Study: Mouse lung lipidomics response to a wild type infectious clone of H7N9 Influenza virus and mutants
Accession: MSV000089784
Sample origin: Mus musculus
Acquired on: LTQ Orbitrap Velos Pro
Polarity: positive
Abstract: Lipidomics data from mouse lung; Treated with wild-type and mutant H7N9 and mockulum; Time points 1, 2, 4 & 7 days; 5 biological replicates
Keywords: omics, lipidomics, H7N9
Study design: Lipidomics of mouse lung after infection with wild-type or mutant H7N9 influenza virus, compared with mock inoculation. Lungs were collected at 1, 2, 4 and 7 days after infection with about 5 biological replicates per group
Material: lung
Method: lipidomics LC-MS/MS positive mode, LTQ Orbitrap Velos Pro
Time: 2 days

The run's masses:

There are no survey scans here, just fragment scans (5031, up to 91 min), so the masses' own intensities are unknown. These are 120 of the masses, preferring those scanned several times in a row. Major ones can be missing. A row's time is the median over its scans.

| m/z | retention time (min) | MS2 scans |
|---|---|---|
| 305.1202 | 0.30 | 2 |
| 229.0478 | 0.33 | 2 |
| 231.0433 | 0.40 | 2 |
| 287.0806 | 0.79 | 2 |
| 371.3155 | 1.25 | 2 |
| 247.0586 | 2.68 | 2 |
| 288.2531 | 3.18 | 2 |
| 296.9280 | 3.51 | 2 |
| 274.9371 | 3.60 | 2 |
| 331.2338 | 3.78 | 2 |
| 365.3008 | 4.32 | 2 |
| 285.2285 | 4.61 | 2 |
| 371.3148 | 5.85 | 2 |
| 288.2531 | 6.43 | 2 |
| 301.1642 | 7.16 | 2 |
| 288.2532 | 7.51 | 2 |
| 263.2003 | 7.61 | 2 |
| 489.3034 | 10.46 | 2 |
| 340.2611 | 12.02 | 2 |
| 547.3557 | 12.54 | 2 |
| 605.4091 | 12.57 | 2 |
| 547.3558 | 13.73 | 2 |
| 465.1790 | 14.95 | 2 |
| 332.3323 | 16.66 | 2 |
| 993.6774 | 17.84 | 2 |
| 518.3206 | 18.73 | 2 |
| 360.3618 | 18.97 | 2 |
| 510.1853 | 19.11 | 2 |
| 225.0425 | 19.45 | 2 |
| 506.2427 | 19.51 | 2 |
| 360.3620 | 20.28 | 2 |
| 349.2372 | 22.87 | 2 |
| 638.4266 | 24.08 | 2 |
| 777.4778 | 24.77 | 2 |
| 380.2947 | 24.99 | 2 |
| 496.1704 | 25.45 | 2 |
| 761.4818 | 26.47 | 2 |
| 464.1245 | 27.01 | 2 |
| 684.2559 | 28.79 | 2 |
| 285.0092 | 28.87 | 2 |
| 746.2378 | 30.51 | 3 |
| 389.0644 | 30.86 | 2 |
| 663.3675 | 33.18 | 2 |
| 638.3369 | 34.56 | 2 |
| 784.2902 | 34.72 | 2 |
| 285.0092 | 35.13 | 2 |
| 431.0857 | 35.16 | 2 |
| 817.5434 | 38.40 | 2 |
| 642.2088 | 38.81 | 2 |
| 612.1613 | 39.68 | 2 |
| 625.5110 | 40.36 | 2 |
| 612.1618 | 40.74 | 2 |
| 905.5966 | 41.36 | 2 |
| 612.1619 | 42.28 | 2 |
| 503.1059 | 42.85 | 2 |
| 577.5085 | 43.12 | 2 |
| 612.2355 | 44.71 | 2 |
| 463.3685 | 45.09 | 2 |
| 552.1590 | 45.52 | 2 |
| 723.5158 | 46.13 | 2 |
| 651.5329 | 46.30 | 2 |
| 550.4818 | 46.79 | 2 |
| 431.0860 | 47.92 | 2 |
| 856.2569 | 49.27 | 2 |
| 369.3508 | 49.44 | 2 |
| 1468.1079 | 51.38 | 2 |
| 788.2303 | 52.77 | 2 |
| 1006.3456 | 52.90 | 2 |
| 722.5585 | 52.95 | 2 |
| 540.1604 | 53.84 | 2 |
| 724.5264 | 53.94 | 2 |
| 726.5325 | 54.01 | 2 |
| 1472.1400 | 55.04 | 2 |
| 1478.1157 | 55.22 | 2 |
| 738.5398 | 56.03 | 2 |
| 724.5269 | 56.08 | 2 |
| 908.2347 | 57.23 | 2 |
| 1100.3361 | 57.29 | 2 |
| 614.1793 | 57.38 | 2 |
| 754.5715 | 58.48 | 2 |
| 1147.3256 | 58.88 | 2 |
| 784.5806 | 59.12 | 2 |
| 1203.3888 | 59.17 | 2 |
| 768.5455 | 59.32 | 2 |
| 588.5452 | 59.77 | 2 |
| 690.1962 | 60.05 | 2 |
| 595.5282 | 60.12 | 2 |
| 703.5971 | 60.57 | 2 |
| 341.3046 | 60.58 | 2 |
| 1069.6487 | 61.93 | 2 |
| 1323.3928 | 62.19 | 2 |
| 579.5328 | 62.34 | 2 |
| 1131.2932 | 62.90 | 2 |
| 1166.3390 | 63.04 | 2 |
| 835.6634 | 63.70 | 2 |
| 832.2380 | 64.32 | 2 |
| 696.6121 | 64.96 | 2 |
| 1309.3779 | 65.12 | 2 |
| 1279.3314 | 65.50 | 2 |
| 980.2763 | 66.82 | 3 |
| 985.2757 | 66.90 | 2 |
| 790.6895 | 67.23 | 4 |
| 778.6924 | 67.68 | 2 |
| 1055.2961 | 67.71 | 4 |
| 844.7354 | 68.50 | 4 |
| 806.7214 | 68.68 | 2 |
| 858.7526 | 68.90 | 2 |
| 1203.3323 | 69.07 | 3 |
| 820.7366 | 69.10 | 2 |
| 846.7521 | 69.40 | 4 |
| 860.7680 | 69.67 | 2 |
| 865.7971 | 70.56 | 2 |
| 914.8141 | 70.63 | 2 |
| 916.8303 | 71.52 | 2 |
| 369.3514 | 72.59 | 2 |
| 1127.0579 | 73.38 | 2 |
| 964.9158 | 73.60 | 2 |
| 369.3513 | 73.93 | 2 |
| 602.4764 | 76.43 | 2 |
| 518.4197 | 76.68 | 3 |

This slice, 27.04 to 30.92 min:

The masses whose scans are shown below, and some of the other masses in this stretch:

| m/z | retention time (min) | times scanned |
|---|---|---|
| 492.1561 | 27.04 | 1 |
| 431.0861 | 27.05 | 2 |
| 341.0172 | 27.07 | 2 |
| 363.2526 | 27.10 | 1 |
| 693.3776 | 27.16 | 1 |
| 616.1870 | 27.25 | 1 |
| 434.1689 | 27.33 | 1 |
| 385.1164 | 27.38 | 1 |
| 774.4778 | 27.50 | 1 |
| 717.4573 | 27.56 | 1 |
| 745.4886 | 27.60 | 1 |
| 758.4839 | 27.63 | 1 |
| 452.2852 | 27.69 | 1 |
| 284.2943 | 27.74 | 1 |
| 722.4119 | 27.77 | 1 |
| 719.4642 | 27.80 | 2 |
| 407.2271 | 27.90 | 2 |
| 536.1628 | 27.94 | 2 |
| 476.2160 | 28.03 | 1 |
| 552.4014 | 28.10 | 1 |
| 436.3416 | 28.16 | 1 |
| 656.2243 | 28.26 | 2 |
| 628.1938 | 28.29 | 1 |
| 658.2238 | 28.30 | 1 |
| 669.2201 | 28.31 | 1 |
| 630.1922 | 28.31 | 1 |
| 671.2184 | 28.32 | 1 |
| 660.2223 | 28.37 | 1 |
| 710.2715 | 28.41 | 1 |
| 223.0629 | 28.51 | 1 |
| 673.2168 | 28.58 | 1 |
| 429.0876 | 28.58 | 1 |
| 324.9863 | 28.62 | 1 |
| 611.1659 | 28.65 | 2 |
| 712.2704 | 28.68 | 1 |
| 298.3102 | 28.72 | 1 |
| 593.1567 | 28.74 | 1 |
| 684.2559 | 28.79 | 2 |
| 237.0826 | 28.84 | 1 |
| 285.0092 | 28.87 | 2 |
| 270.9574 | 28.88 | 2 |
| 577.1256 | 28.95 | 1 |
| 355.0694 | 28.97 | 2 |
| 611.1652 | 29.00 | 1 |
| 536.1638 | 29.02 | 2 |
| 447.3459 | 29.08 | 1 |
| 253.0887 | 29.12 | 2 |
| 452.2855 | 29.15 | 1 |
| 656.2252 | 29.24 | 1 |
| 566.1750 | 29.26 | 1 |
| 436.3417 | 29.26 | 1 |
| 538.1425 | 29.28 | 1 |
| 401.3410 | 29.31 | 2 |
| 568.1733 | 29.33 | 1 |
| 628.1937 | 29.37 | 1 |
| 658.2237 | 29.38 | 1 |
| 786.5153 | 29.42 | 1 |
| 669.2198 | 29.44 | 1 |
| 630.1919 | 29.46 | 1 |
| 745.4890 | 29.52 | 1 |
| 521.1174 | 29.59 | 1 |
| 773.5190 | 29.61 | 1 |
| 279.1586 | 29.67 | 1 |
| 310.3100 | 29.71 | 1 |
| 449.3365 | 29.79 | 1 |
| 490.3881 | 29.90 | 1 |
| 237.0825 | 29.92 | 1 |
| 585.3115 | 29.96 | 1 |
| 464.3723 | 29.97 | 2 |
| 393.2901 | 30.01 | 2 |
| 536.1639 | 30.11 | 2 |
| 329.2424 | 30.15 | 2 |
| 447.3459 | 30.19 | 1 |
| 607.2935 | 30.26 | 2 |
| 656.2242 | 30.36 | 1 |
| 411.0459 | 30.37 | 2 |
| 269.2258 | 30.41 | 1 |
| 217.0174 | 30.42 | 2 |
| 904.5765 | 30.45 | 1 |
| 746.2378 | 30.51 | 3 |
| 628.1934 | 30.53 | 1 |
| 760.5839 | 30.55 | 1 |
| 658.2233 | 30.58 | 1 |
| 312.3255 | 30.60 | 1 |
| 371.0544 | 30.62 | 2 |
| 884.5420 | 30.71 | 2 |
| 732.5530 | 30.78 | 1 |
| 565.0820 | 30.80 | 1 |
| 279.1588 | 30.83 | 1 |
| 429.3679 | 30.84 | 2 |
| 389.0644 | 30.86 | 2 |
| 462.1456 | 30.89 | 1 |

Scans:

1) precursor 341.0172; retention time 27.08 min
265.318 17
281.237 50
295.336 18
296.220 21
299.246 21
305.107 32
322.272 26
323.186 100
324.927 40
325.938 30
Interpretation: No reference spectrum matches. No formula scored well.

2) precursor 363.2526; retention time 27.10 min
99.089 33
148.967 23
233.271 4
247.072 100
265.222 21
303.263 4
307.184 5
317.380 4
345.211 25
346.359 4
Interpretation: Ion formula C22H35O4+; adduct and structure open. A better scan would help confirm this. Some main peaks are unassigned, so the spectrum may be mixed.

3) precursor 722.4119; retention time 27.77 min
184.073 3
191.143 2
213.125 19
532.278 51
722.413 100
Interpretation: C42H57N3NaO6+; most likely C42H57N3O6 as [M+Na]+. No structure assigned.
Assigned peaks: 191.143 = C13H19O+; 213.125 = C13H18NaO+; 532.278 = C29H39N3NaO5+; 722.413 = C42H57N3NaO6+ precursor

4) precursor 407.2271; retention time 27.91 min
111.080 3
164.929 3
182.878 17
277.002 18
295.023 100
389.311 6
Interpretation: Ion formula C20H39O4S2+; adduct and structure open. A better scan would help confirm this. Some main peaks are unassigned, so the spectrum may be mixed.

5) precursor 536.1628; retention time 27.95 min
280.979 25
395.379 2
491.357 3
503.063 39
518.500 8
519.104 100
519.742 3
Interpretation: Likely siloxane background ion. A better scan would help confirm this.

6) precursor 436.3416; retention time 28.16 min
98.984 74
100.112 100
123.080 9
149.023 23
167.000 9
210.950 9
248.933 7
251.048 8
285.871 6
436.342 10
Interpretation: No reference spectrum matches. No formula scored well. Small ions: 123.080 C8H11O+, 100.112 C6H14N+.

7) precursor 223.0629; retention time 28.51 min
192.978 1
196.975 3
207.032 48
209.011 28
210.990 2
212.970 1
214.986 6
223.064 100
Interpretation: Likely siloxane background ion.

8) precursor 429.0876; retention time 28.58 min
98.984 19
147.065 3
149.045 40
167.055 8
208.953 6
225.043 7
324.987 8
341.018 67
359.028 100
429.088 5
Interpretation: Likely siloxane background ion.

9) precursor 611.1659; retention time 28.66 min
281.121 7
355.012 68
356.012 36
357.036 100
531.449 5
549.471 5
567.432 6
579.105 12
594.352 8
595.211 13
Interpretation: Likely siloxane background ion. A better scan would help confirm this.

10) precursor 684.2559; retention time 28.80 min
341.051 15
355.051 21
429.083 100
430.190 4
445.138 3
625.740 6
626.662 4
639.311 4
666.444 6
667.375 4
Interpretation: Likely siloxane background ion. A better scan would help confirm this.

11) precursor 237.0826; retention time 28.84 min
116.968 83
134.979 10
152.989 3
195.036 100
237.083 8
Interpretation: Likely inorganic or metal-containing ion.

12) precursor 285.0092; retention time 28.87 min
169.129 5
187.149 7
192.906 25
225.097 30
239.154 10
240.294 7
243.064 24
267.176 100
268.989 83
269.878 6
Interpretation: Likely inorganic or metal-containing ion. A better scan would help confirm this.

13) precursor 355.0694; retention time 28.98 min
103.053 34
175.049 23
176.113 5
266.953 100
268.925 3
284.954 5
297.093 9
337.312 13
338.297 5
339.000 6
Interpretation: Likely siloxane background ion. A better scan would help confirm this.

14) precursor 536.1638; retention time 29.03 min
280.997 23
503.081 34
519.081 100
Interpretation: Likely siloxane background ion. A better scan would help confirm this.

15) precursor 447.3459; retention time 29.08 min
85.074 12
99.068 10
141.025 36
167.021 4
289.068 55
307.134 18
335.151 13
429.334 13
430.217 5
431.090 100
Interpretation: Tentative composition C28H47O4+. Some main peaks are unassigned, so the spectrum may be mixed.

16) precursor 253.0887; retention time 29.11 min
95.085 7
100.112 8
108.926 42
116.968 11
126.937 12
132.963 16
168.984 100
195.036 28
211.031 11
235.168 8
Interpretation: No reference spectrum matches. No formula scored well. Small ions: 95.085 C7H11+.

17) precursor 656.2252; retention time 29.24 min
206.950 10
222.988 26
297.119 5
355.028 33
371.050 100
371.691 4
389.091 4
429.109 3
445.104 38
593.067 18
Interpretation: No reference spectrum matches. Formula candidates: C32H38N3O10S+ 0.08.

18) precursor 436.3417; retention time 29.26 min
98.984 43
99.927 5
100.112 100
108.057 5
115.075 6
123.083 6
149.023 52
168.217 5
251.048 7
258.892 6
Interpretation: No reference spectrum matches. No formula scored well. Small ions: 115.075 C6H11O2+, 100.112 C6H14N+.

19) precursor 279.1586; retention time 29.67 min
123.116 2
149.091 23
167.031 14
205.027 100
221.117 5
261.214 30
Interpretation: Ion formula C16H23O4+; adduct and structure open. A better scan would help confirm this. Some main peaks are unassigned, so the spectrum may be mixed.

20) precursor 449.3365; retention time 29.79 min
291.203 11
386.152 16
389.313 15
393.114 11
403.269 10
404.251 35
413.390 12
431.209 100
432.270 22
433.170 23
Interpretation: Tentative composition C26H45N2O4+. A better scan would help confirm this. Some main peaks are unassigned, so the spectrum may be mixed.

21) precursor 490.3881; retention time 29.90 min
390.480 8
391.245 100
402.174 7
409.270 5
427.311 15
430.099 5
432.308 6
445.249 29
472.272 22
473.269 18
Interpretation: Tentative composition C30H52NO4+. Some main peaks are unassigned, so the spectrum may be mixed.

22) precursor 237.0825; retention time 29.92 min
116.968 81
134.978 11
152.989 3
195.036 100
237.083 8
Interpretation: Likely inorganic or metal-containing ion.

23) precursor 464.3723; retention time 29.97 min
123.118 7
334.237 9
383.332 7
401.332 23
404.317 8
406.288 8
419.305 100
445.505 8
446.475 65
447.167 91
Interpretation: Tentative composition C28H50NO4+.

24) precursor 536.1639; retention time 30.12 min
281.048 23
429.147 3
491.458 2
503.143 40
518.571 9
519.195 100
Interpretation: Likely siloxane background ion. A better scan would help confirm this.

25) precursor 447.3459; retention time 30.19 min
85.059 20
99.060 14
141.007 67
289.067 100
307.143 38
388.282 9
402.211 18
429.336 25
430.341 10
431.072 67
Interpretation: Tentative composition C28H47O4+. Some main peaks are unassigned, so the spectrum may be mixed.

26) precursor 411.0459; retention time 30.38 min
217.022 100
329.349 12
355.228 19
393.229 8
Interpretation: Likely inorganic or metal-containing ion. A better scan would help confirm this.

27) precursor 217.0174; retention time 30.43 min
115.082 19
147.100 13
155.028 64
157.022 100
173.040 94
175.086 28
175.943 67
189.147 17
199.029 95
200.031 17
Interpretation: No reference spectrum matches. No formula scored well.

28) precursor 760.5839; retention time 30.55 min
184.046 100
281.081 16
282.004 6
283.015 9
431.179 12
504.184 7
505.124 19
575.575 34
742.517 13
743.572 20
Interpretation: Tentative composition C42H83NO8P+.

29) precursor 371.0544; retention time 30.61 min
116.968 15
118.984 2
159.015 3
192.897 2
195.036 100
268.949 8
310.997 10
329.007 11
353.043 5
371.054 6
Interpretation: Likely metal adduct ion. A better scan would help confirm this.

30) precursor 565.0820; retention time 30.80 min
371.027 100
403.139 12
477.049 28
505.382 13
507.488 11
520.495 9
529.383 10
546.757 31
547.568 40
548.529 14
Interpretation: Tentative composition C16H27N2O16P2+. A better scan would help confirm this.

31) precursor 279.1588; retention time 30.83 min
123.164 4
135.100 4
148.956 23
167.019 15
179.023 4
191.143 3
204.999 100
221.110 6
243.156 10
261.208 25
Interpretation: Ion formula C16H23O4+; adduct and structure open. A better scan would help confirm this. Some main peaks are unassigned, so the spectrum may be mixed.

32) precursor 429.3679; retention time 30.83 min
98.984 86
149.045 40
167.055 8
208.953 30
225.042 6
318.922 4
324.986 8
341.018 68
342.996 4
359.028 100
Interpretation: Likely siloxane background ion.

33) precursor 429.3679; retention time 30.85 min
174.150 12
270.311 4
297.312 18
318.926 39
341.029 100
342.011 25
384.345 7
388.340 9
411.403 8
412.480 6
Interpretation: Likely siloxane background ion. A better scan would help confirm this.

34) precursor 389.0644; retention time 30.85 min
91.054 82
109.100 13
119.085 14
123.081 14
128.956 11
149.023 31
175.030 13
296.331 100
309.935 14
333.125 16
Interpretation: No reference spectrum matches. No formula scored well. Small ions: 119.085 C9H11+, 91.054 C7H7+. Often a marker: 91.054 (benzyl or tropylium); isomers are possible.

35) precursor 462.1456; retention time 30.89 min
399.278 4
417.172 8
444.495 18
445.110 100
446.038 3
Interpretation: Likely siloxane background ion. A better scan would help confirm this.

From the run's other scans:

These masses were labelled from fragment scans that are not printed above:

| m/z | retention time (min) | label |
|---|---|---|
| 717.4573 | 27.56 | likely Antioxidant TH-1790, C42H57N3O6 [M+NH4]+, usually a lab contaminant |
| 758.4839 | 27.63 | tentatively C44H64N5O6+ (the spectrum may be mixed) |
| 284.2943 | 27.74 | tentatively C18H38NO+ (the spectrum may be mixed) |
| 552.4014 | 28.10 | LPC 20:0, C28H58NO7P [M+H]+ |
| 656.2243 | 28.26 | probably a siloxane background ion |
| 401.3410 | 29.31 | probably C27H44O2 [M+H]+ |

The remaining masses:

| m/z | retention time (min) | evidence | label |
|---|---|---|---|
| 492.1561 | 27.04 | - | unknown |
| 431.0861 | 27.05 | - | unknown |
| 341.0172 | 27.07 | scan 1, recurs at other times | unknown (perhaps background, or a peak's tail) |
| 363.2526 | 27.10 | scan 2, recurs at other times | probably C22H35O4+ (the spectrum may be mixed) (perhaps background, or a peak's tail) |
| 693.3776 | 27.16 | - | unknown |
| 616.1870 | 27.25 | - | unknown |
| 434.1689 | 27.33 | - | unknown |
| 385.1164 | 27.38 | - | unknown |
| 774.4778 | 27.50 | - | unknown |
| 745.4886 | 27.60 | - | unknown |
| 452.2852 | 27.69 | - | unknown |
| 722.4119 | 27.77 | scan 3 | probably C42H57N3O6 [M+Na]+ |
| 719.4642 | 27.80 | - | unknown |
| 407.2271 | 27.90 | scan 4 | probably C20H39O4S2+ (the spectrum may be mixed) |
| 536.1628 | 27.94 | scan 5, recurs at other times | probably a siloxane background ion (perhaps background, or a peak's tail) |
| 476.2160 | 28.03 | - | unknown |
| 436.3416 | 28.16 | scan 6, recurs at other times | unknown (perhaps background, or a peak's tail) |
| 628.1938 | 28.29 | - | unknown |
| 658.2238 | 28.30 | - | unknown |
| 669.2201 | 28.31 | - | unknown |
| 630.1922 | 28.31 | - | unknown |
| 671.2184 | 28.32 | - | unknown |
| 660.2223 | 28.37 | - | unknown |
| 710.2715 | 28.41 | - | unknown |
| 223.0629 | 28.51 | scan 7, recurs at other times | probably a siloxane background ion (perhaps background, or a peak's tail) |
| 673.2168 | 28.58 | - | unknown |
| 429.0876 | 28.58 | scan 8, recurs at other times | probably a siloxane background ion (perhaps background, or a peak's tail) |
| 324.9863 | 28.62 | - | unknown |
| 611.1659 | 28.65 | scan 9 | probably a siloxane background ion |
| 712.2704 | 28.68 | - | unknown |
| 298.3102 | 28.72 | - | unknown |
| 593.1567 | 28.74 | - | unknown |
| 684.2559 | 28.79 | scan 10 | probably a siloxane background ion |
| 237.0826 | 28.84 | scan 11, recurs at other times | probably an inorganic or metal-containing ion (perhaps background, or a peak's tail) |
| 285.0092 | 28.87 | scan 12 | probably an inorganic or metal-containing ion |
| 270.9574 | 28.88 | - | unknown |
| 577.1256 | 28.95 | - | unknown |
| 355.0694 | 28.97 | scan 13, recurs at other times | probably a siloxane background ion (perhaps background, or a peak's tail) |
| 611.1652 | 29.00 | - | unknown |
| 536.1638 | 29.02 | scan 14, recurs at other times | probably a siloxane background ion (perhaps background, or a peak's tail) |
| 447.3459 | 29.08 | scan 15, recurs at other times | tentatively C28H47O4+ (the spectrum may be mixed) (perhaps background, or a peak's tail) |
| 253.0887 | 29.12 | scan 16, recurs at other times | unknown (perhaps background, or a peak's tail) |
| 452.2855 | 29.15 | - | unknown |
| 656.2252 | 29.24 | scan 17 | unknown |
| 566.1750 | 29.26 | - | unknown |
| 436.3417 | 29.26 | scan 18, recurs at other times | unknown (perhaps background, or a peak's tail) |
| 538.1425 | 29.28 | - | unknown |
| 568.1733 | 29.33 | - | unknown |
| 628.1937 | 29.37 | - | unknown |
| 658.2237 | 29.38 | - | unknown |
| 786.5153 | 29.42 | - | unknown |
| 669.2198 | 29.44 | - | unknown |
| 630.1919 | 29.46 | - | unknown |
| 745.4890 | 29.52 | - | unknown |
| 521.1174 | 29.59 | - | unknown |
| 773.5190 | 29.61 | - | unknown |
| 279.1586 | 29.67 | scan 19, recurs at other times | probably C16H23O4+ (the spectrum may be mixed) (perhaps background, or a peak's tail) |
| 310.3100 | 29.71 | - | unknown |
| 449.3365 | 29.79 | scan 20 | tentatively C26H45N2O4+ (the spectrum may be mixed) |
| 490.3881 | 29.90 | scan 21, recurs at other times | tentatively C30H52NO4+ (the spectrum may be mixed) (perhaps background, or a peak's tail) |
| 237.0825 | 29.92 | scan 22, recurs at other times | probably an inorganic or metal-containing ion (perhaps background, or a peak's tail) |
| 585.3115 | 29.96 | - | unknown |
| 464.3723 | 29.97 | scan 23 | tentatively C28H50NO4+ |
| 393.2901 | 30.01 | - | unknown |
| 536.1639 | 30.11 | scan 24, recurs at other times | probably a siloxane background ion (perhaps background, or a peak's tail) |
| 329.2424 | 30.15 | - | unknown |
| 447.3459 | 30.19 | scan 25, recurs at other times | tentatively C28H47O4+ (the spectrum may be mixed) (perhaps background, or a peak's tail) |
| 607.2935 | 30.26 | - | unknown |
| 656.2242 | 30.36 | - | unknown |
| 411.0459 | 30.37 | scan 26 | probably an inorganic or metal-containing ion |
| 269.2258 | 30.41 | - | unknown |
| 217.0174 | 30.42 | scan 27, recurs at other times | unknown (perhaps background, or a peak's tail) |
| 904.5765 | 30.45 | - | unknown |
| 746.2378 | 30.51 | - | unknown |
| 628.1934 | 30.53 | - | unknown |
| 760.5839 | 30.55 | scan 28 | tentatively C42H83NO8P+ |
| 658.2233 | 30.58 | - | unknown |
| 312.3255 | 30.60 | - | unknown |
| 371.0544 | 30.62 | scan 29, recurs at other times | probably a metal adduct ion (perhaps background, or a peak's tail) |
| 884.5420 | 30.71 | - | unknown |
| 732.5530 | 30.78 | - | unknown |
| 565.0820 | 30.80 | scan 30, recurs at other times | tentatively C16H27N2O16P2+ (perhaps background, or a peak's tail) |
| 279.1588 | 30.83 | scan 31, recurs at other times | probably C16H23O4+ (the spectrum may be mixed) (perhaps background, or a peak's tail) |
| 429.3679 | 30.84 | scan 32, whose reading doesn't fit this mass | unknown |
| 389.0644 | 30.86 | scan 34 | unknown |
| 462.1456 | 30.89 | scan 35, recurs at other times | probably a siloxane background ion (perhaps background, or a peak's tail) |